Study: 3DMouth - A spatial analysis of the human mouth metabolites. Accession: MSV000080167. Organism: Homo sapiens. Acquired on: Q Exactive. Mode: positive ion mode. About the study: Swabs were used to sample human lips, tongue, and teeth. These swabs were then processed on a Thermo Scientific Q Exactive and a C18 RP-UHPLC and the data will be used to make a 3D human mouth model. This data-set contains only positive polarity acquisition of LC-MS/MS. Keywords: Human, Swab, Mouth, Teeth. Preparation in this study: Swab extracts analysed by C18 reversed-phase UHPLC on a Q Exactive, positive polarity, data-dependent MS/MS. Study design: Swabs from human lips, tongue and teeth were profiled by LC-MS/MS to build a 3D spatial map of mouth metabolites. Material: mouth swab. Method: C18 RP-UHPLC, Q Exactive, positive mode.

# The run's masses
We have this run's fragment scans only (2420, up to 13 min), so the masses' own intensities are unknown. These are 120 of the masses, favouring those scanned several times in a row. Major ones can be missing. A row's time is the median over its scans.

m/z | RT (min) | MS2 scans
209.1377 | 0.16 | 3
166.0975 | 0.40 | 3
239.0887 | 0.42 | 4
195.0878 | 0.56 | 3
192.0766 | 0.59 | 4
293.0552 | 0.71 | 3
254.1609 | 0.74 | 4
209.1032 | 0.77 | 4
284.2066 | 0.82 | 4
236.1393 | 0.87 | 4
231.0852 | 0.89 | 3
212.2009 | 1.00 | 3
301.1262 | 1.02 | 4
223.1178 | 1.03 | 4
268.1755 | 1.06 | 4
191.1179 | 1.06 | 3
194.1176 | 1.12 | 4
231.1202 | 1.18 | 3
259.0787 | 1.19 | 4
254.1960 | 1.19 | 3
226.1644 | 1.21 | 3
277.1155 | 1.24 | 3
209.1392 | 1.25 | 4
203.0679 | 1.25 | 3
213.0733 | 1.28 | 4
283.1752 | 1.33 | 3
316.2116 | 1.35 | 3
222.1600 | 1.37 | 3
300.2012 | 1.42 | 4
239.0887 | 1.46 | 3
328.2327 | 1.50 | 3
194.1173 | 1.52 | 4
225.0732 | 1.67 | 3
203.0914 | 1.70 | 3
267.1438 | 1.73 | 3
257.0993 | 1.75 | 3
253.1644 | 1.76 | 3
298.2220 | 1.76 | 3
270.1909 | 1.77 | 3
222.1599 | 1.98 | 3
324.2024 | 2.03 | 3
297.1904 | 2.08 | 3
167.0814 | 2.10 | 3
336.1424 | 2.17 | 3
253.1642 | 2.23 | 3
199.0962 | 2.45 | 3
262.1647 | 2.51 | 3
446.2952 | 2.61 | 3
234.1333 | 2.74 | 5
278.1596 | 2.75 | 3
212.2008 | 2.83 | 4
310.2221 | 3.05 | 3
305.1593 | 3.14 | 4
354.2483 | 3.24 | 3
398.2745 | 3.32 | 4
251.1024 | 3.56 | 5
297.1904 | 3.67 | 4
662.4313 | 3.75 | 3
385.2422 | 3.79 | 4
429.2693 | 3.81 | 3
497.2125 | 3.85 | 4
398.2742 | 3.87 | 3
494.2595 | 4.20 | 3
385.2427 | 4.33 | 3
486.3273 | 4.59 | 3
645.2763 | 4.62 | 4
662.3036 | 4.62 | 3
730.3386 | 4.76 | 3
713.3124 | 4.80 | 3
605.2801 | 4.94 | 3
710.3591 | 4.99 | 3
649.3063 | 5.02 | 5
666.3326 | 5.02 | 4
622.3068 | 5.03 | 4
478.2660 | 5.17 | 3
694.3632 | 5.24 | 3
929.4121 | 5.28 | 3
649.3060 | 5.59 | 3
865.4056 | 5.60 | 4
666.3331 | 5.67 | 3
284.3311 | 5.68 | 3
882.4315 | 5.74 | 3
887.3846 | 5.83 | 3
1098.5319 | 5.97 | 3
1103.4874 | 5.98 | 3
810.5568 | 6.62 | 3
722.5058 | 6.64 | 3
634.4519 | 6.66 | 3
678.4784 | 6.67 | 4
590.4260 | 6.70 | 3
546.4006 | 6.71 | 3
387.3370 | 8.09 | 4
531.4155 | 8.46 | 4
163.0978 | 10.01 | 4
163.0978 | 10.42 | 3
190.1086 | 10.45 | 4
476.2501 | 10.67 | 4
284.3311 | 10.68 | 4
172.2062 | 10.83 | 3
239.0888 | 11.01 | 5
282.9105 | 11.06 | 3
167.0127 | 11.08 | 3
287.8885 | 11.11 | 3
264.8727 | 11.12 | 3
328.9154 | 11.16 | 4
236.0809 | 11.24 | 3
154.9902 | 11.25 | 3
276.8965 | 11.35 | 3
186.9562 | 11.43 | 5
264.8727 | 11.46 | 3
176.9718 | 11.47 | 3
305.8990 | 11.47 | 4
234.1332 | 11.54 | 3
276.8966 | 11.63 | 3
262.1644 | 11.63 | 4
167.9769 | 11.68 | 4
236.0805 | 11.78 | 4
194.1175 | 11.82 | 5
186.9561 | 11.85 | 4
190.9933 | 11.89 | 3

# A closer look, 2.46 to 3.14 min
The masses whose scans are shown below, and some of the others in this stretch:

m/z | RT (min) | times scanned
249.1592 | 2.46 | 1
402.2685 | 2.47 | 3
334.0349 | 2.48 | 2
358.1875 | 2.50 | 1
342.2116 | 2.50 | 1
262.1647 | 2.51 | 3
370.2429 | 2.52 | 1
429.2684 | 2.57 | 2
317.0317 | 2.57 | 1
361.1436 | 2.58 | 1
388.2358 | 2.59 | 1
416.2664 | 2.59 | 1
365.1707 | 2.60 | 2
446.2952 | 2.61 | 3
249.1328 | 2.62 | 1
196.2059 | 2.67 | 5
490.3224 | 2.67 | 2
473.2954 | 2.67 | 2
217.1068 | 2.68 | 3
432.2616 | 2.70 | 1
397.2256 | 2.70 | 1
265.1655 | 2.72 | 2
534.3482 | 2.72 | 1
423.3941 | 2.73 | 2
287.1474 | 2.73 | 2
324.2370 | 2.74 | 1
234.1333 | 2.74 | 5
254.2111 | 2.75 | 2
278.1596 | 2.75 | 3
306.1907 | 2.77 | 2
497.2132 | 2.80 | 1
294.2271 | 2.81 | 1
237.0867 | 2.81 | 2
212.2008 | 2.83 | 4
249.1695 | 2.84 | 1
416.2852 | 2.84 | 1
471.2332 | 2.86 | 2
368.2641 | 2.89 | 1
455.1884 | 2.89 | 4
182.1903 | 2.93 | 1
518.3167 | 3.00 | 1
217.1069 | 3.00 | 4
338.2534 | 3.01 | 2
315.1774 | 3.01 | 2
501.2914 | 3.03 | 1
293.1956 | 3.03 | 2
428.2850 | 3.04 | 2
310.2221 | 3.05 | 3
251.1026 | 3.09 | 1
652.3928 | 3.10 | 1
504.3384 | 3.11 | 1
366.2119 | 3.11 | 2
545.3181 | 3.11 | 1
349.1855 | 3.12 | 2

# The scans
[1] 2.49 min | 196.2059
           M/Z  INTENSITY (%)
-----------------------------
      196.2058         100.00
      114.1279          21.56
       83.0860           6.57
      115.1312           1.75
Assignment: [M+H]+ of C13H25N, probably N,N-Dicyclohexylmethylamine, CN(C1CCCCC1)C1CCCCC1.
Possible structures for C13H25N [M+H]+ (probability):
  N,N-Dicyclohexylmethylamine, CN(C1CCCCC1)C1CCCCC1 88%
  N-hept-6-enylcyclohexanamine, C=CCCCCCNC1CCCCC1 5%
  other 7%

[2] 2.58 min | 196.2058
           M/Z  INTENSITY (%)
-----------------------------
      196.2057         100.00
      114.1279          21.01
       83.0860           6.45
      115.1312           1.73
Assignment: [M+H]+ of C13H25N, probably N,N-Dicyclohexylmethylamine, CN(C1CCCCC1)C1CCCCC1.
Possible structures for C13H25N [M+H]+ (probability):
  N,N-Dicyclohexylmethylamine, CN(C1CCCCC1)C1CCCCC1 88%
  N-hept-6-enylcyclohexanamine, C=CCCCCCNC1CCCCC1 5%
  other 7%

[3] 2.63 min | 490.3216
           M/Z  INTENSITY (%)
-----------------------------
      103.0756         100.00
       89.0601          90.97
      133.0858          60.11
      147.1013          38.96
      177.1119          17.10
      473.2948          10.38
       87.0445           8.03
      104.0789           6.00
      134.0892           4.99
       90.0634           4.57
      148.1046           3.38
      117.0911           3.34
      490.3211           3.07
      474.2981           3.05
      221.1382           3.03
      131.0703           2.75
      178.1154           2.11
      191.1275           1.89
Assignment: Losses from the precursor: NH3 to 473.2948. Peaks explained: 147.1013 C7H15O3+, 103.0756 C5H11O2+, 89.0601 C4H9O2+. [M+NH4]+ of C21H44O11, probably COCCOCCOCCOCCOCCOCCOCCOCCOCCOCCO.
Possible structures for C21H44O11 [M+NH4]+ (probability):
  COCCOCCOCCOCCOCCOCCOCCOCCOCCOCCO 75%
  other 25%

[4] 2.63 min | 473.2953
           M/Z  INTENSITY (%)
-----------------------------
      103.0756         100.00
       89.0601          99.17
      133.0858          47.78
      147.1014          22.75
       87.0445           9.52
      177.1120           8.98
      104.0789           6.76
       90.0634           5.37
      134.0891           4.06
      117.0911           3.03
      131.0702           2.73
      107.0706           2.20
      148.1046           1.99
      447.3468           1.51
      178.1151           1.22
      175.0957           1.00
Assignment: Appears at about the same time as scan 3, and together they fit one molecule, C21H44O11, as [M+NH4]+ there and [M+H]+ here. The ion is then C21H45O11+.

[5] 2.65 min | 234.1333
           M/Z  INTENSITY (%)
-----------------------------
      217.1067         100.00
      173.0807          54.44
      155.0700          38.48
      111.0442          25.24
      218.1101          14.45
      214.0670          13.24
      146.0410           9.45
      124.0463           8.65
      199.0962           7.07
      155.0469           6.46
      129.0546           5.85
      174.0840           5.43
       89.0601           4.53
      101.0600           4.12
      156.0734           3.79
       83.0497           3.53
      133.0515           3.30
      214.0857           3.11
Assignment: Fragments: 217.1067 C10H17O5+, 111.0442 C6H7O2+. The ion is C10H20NO5+.

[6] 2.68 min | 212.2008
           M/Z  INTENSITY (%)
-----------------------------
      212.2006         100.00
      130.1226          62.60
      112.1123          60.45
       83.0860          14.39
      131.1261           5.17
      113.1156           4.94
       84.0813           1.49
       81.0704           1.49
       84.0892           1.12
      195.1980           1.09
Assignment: Assigned ions: 130.1226 C7H16NO+, 112.1123 C7H14N+, 83.0860 C6H11+. Likely formula C13H25NO ([M+H]+, ion C13H26NO+).
Possible structures for C13H25NO [M+H]+ (probability):
  N-cyclohexyl-N-methylcyclohexanamine oxide, C[N+]([O-])(C1CCCCC1)C1CCCCC1 (in silico) 9%
  2-[cyclohexyl(methyl)amino]cyclohexan-1-ol, CN(C1CCCCC1)C1CCCCC1O 7%
  other 84%

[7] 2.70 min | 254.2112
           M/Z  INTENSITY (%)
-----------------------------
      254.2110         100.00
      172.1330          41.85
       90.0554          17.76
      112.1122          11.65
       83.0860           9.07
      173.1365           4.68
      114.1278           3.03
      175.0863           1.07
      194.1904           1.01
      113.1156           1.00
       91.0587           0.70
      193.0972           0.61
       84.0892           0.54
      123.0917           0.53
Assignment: The ion is C15H28NO2+.

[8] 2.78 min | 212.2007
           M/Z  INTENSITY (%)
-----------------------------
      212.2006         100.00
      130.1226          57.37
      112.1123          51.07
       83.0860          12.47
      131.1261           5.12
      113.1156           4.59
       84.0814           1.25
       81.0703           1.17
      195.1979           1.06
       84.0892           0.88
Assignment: Likely formula C13H25NO ([M+H]+, ion C13H26NO+).
Possible structures for C13H25NO [M+H]+ (probability):
  N-cyclohexyl-N-methylcyclohexanamine oxide, C[N+]([O-])(C1CCCCC1)C1CCCCC1 (in silico) 9%
  2-[cyclohexyl(methyl)amino]cyclohexan-1-ol, CN(C1CCCCC1)C1CCCCC1O 7%
  other 84%

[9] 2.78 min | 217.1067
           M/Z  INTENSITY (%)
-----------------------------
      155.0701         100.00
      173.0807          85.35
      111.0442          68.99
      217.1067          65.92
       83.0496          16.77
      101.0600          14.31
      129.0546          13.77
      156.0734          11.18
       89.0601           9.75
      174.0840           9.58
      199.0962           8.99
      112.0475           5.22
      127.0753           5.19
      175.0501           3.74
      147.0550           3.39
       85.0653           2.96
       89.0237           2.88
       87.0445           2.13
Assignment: Assigned product ions: 111.0442 C6H7O2+, 83.0496 C5H7O+. The ion is C10H17O5+. May be an in-source fragment.

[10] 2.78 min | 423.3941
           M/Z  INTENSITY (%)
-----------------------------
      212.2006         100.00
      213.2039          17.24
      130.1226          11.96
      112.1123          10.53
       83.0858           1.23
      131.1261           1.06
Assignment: The ion is C26H51N2O2+.

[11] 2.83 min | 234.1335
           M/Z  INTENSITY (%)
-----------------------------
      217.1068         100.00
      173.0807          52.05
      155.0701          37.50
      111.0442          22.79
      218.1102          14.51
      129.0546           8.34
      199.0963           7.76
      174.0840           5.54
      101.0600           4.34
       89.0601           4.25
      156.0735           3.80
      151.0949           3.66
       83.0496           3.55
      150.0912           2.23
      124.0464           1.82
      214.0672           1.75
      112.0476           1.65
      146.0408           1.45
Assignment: The ion is C10H20NO5+.

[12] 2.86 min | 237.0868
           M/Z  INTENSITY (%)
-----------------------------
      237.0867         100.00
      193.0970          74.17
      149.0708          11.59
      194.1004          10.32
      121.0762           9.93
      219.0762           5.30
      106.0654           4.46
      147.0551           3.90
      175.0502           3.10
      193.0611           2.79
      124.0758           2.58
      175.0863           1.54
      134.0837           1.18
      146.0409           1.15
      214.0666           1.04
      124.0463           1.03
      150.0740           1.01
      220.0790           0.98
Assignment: Peaks explained: 193.0970 C10H13N2O2+, 149.0708 C8H9N2O+. Likely formula C11H12N2O4 ([M+H]+, ion C11H13N2O4+).

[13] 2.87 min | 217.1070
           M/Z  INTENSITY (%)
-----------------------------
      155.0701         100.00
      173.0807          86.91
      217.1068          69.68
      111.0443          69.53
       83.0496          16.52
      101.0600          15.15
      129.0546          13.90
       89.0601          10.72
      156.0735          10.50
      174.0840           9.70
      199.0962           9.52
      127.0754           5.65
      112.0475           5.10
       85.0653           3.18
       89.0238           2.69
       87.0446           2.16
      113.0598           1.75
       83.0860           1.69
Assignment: The ion is C10H17O5+. May be an in-source fragment.

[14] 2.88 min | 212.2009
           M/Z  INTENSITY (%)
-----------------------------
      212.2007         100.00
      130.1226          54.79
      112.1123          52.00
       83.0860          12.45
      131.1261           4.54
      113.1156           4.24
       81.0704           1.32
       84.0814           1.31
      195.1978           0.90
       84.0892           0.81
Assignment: Likely formula C13H25NO ([M+H]+, ion C13H26NO+).
Possible structures for C13H25NO [M+H]+ (probability):
  N-cyclohexyl-N-methylcyclohexanamine oxide, C[N+]([O-])(C1CCCCC1)C1CCCCC1 (in silico) 9%
  2-[cyclohexyl(methyl)amino]cyclohexan-1-ol, CN(C1CCCCC1)C1CCCCC1O 7%
  other 84%

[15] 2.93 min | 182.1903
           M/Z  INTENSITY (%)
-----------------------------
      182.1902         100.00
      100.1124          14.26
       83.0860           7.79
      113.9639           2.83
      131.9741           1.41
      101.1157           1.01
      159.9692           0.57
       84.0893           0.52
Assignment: The ion is C12H24N+.

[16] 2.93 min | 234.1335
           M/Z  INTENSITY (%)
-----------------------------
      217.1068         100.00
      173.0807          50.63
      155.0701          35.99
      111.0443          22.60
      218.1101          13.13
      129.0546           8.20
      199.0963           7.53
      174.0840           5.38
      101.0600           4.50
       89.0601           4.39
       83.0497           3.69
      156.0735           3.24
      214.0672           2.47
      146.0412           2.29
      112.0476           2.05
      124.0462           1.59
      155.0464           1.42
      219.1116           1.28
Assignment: The ion is C10H20NO5+.

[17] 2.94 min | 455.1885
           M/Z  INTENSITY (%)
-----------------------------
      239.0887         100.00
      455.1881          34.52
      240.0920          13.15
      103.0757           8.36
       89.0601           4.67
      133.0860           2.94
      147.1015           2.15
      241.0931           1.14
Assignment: The ion is C20H32NaO10+. This ion alone may not settle the call.

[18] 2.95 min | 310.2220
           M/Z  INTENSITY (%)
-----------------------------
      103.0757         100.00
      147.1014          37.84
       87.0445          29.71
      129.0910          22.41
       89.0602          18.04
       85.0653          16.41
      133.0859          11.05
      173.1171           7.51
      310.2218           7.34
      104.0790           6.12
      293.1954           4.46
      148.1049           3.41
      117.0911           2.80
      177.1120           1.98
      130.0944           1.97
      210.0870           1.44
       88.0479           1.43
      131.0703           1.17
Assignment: Likely formula C14H28O6 ([M+NH4]+, ion C14H32NO6+).
Possible structures for C14H28O6 [M+NH4]+ (probability):
  C=CCOCCOCCOCCOCCOCCOC 44%
  other 56%

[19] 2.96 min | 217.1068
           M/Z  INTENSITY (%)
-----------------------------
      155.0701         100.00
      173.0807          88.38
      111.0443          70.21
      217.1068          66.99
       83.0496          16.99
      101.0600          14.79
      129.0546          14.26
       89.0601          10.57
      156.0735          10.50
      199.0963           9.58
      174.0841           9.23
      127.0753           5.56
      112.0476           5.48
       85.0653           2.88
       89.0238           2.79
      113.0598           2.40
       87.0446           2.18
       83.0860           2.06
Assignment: The ion is C10H17O5+.

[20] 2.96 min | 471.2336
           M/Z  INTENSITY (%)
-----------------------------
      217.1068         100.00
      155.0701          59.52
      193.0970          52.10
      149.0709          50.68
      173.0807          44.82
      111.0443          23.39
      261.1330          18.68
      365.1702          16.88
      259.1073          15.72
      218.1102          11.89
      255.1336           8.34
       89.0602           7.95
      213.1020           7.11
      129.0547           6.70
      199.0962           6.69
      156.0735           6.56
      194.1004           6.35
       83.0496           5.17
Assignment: Likely formula C22H34N2O9 ([M+H]+, ion C22H35N2O9+).

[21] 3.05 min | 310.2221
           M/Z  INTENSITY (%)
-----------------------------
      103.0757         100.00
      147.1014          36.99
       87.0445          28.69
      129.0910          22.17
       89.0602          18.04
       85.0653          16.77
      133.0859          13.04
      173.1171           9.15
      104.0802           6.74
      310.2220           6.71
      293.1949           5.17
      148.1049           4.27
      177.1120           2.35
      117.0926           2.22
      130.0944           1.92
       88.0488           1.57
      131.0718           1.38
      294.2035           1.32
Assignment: Likely formula C14H28O6 ([M+NH4]+, ion C14H32NO6+).
Possible structures for C14H28O6 [M+NH4]+ (probability):
  C=CCOCCOCCOCCOCCOCCOC 44%
  other 56%

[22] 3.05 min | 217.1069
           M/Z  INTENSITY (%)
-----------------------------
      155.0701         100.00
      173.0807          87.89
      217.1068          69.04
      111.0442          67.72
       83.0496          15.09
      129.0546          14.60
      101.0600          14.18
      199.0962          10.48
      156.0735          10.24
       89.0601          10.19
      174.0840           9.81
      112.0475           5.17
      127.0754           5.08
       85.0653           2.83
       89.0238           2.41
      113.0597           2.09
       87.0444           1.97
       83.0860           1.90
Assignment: The ion is C10H17O5+. May be an in-source fragment.

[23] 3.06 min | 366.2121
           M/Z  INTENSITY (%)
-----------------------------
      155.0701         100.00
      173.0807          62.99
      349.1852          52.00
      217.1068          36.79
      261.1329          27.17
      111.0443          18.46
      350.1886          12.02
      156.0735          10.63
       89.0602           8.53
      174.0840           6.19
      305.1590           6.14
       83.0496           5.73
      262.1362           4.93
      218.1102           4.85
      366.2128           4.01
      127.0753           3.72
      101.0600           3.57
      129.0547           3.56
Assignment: Likely formula C16H28O8 ([M+NH4]+, ion C16H32NO8+).

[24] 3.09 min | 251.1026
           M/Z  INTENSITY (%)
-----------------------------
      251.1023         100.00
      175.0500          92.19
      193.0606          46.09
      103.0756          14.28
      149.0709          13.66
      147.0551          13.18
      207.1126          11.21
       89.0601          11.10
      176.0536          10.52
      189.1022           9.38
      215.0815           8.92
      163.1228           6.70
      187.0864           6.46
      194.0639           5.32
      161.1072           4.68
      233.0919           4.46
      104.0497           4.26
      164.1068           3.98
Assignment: Assigned ions: 207.1126 C11H15N2O2+, 193.0606 C9H9N2O3+, 175.0500 C9H7N2O2+, 149.0709 C8H9N2O+, 147.0551 C8H7N2O+, 103.0756 C5H11O2+. Likely formula C12H14N2O4 ([M+H]+, ion C12H15N2O4+).

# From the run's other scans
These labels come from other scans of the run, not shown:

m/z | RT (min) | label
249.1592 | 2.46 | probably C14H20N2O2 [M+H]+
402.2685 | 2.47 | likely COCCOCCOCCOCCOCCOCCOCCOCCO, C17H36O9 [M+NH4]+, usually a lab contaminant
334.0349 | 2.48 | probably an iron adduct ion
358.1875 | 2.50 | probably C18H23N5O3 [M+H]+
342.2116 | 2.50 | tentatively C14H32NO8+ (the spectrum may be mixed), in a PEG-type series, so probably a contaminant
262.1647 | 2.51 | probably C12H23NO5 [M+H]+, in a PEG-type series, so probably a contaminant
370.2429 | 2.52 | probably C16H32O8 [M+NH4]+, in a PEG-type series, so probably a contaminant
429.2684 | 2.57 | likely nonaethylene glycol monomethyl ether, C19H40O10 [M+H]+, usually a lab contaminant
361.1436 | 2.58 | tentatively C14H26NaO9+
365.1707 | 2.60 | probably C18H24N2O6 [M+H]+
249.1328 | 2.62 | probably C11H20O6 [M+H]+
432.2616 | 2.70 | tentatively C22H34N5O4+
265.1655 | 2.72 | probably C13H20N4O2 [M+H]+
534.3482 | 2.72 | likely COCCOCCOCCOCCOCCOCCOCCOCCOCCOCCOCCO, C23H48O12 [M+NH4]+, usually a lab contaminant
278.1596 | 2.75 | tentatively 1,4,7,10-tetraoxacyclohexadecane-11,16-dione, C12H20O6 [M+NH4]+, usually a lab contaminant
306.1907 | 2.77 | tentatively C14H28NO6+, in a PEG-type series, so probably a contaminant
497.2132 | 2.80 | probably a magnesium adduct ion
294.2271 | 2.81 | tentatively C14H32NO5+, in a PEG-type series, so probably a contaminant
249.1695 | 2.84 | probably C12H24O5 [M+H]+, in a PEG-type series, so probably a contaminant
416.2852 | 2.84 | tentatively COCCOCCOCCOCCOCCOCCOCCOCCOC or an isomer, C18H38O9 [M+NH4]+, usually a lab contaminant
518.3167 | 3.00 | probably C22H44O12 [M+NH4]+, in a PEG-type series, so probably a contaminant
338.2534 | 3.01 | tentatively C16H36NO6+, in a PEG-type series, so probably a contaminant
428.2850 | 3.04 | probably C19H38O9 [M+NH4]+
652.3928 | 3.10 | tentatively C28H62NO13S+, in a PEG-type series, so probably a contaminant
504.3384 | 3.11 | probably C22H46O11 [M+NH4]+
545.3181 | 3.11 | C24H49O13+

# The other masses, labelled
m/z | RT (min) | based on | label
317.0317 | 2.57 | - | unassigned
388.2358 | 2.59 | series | likely a PEG-type polymer or detergent, one of a series 44.026 Da apart in neutral mass
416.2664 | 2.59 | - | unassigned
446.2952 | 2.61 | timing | probably [M+NH4]+ of the molecule that gives 429.2684 (likely nonaethylene glycol monomethyl ether), usually a lab contaminant
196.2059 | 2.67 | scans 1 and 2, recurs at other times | likely N,N-Dicyclohexylmethylamine, C13H25N [M+H]+, usually a lab contaminant (perhaps background, or a peak's tail)
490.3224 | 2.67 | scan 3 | likely COCCOCCOCCOCCOCCOCCOCCOCCOCCOCCO, C21H44O11 [M+NH4]+, usually a lab contaminant
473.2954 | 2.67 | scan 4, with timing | probably [M+H]+ of the molecule that gives 490.3224 (likely COCCOCCOCCOCCOCCOCCOCCOCCOCCOCCO), usually a lab contaminant
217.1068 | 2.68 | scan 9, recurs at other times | C10H17O5+ (perhaps background, or a peak's tail)
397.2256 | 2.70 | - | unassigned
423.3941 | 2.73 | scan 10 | C26H51N2O2+
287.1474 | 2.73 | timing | probably [M+Na]+ of the molecule that gives 265.1655 (C13H20N4O2)
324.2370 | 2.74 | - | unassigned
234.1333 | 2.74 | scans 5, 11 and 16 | C10H20NO5+, in a PEG-type series, so probably a contaminant
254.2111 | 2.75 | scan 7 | C15H28NO2+
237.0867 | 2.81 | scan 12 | probably C11H12N2O4 [M+H]+
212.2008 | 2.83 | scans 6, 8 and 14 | probably C13H25NO [M+H]+
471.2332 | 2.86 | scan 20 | probably C22H34N2O9 [M+H]+
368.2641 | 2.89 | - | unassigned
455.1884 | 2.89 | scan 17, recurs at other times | probably C20H32NaO10+ (perhaps background, or a peak's tail)
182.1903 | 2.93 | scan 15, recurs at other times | C12H24N+ (perhaps background, or a peak's tail)
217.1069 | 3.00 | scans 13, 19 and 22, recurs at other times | C10H17O5+ (perhaps background, or a peak's tail)
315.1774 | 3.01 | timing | probably [M+Na]+ of the molecule that gives 310.2221 (C14H28O6), in a PEG-type series, so probably a contaminant
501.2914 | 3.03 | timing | probably [M+H]+ of the molecule that gives 518.3167 (C22H44O12), in a PEG-type series, so probably a contaminant
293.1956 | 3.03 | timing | probably [M+H]+ of the molecule that gives 310.2221 (C14H28O6), in a PEG-type series, so probably a contaminant
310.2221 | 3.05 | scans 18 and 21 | probably C14H28O6 [M+NH4]+, in a PEG-type series, so probably a contaminant
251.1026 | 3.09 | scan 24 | probably C12H14N2O4 [M+H]+
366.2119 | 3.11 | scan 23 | probably C16H28O8 [M+NH4]+, in a PEG-type series, so probably a contaminant
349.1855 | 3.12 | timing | probably [M+H]+ of the molecule that gives 366.2119 (C16H28O8), in a PEG-type series, so probably a contaminant

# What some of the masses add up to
- At 2.57 min, 2 masses probably come from one molecule, likely nonaethylene glycol monomethyl ether (C19H40O10), usually a lab contaminant: 429.2684 [M+H]+ and 446.2952 [M+NH4]+.
- At 2.67 min, 2 masses probably come from one molecule, likely COCCOCCOCCOCCOCCOCCOCCOCCOCCOCCO (C21H44O11), usually a lab contaminant: 490.3224 [M+NH4]+ and 473.2954 [M+H]+.
- At 2.72 min, 2 masses probably come from one molecule, C13H20N4O2: 265.1655 [M+H]+ and 287.1474 [M+Na]+.
- At 3.00 min, 2 masses probably come from one molecule, C22H44O12, in a PEG-type series, so probably a contaminant: 518.3167 [M+NH4]+ and 501.2914 [M+H]+.
- At 3.05 min, 3 masses probably come from one molecule, C14H28O6, in a PEG-type series, so probably a contaminant: 310.2221 [M+NH4]+, 293.1956 [M+H]+ and 315.1774 [M+Na]+.
- At 3.11 min, 2 masses probably come from one molecule, C16H28O8, in a PEG-type series, so probably a contaminant: 366.2119 [M+NH4]+ and 349.1855 [M+H]+.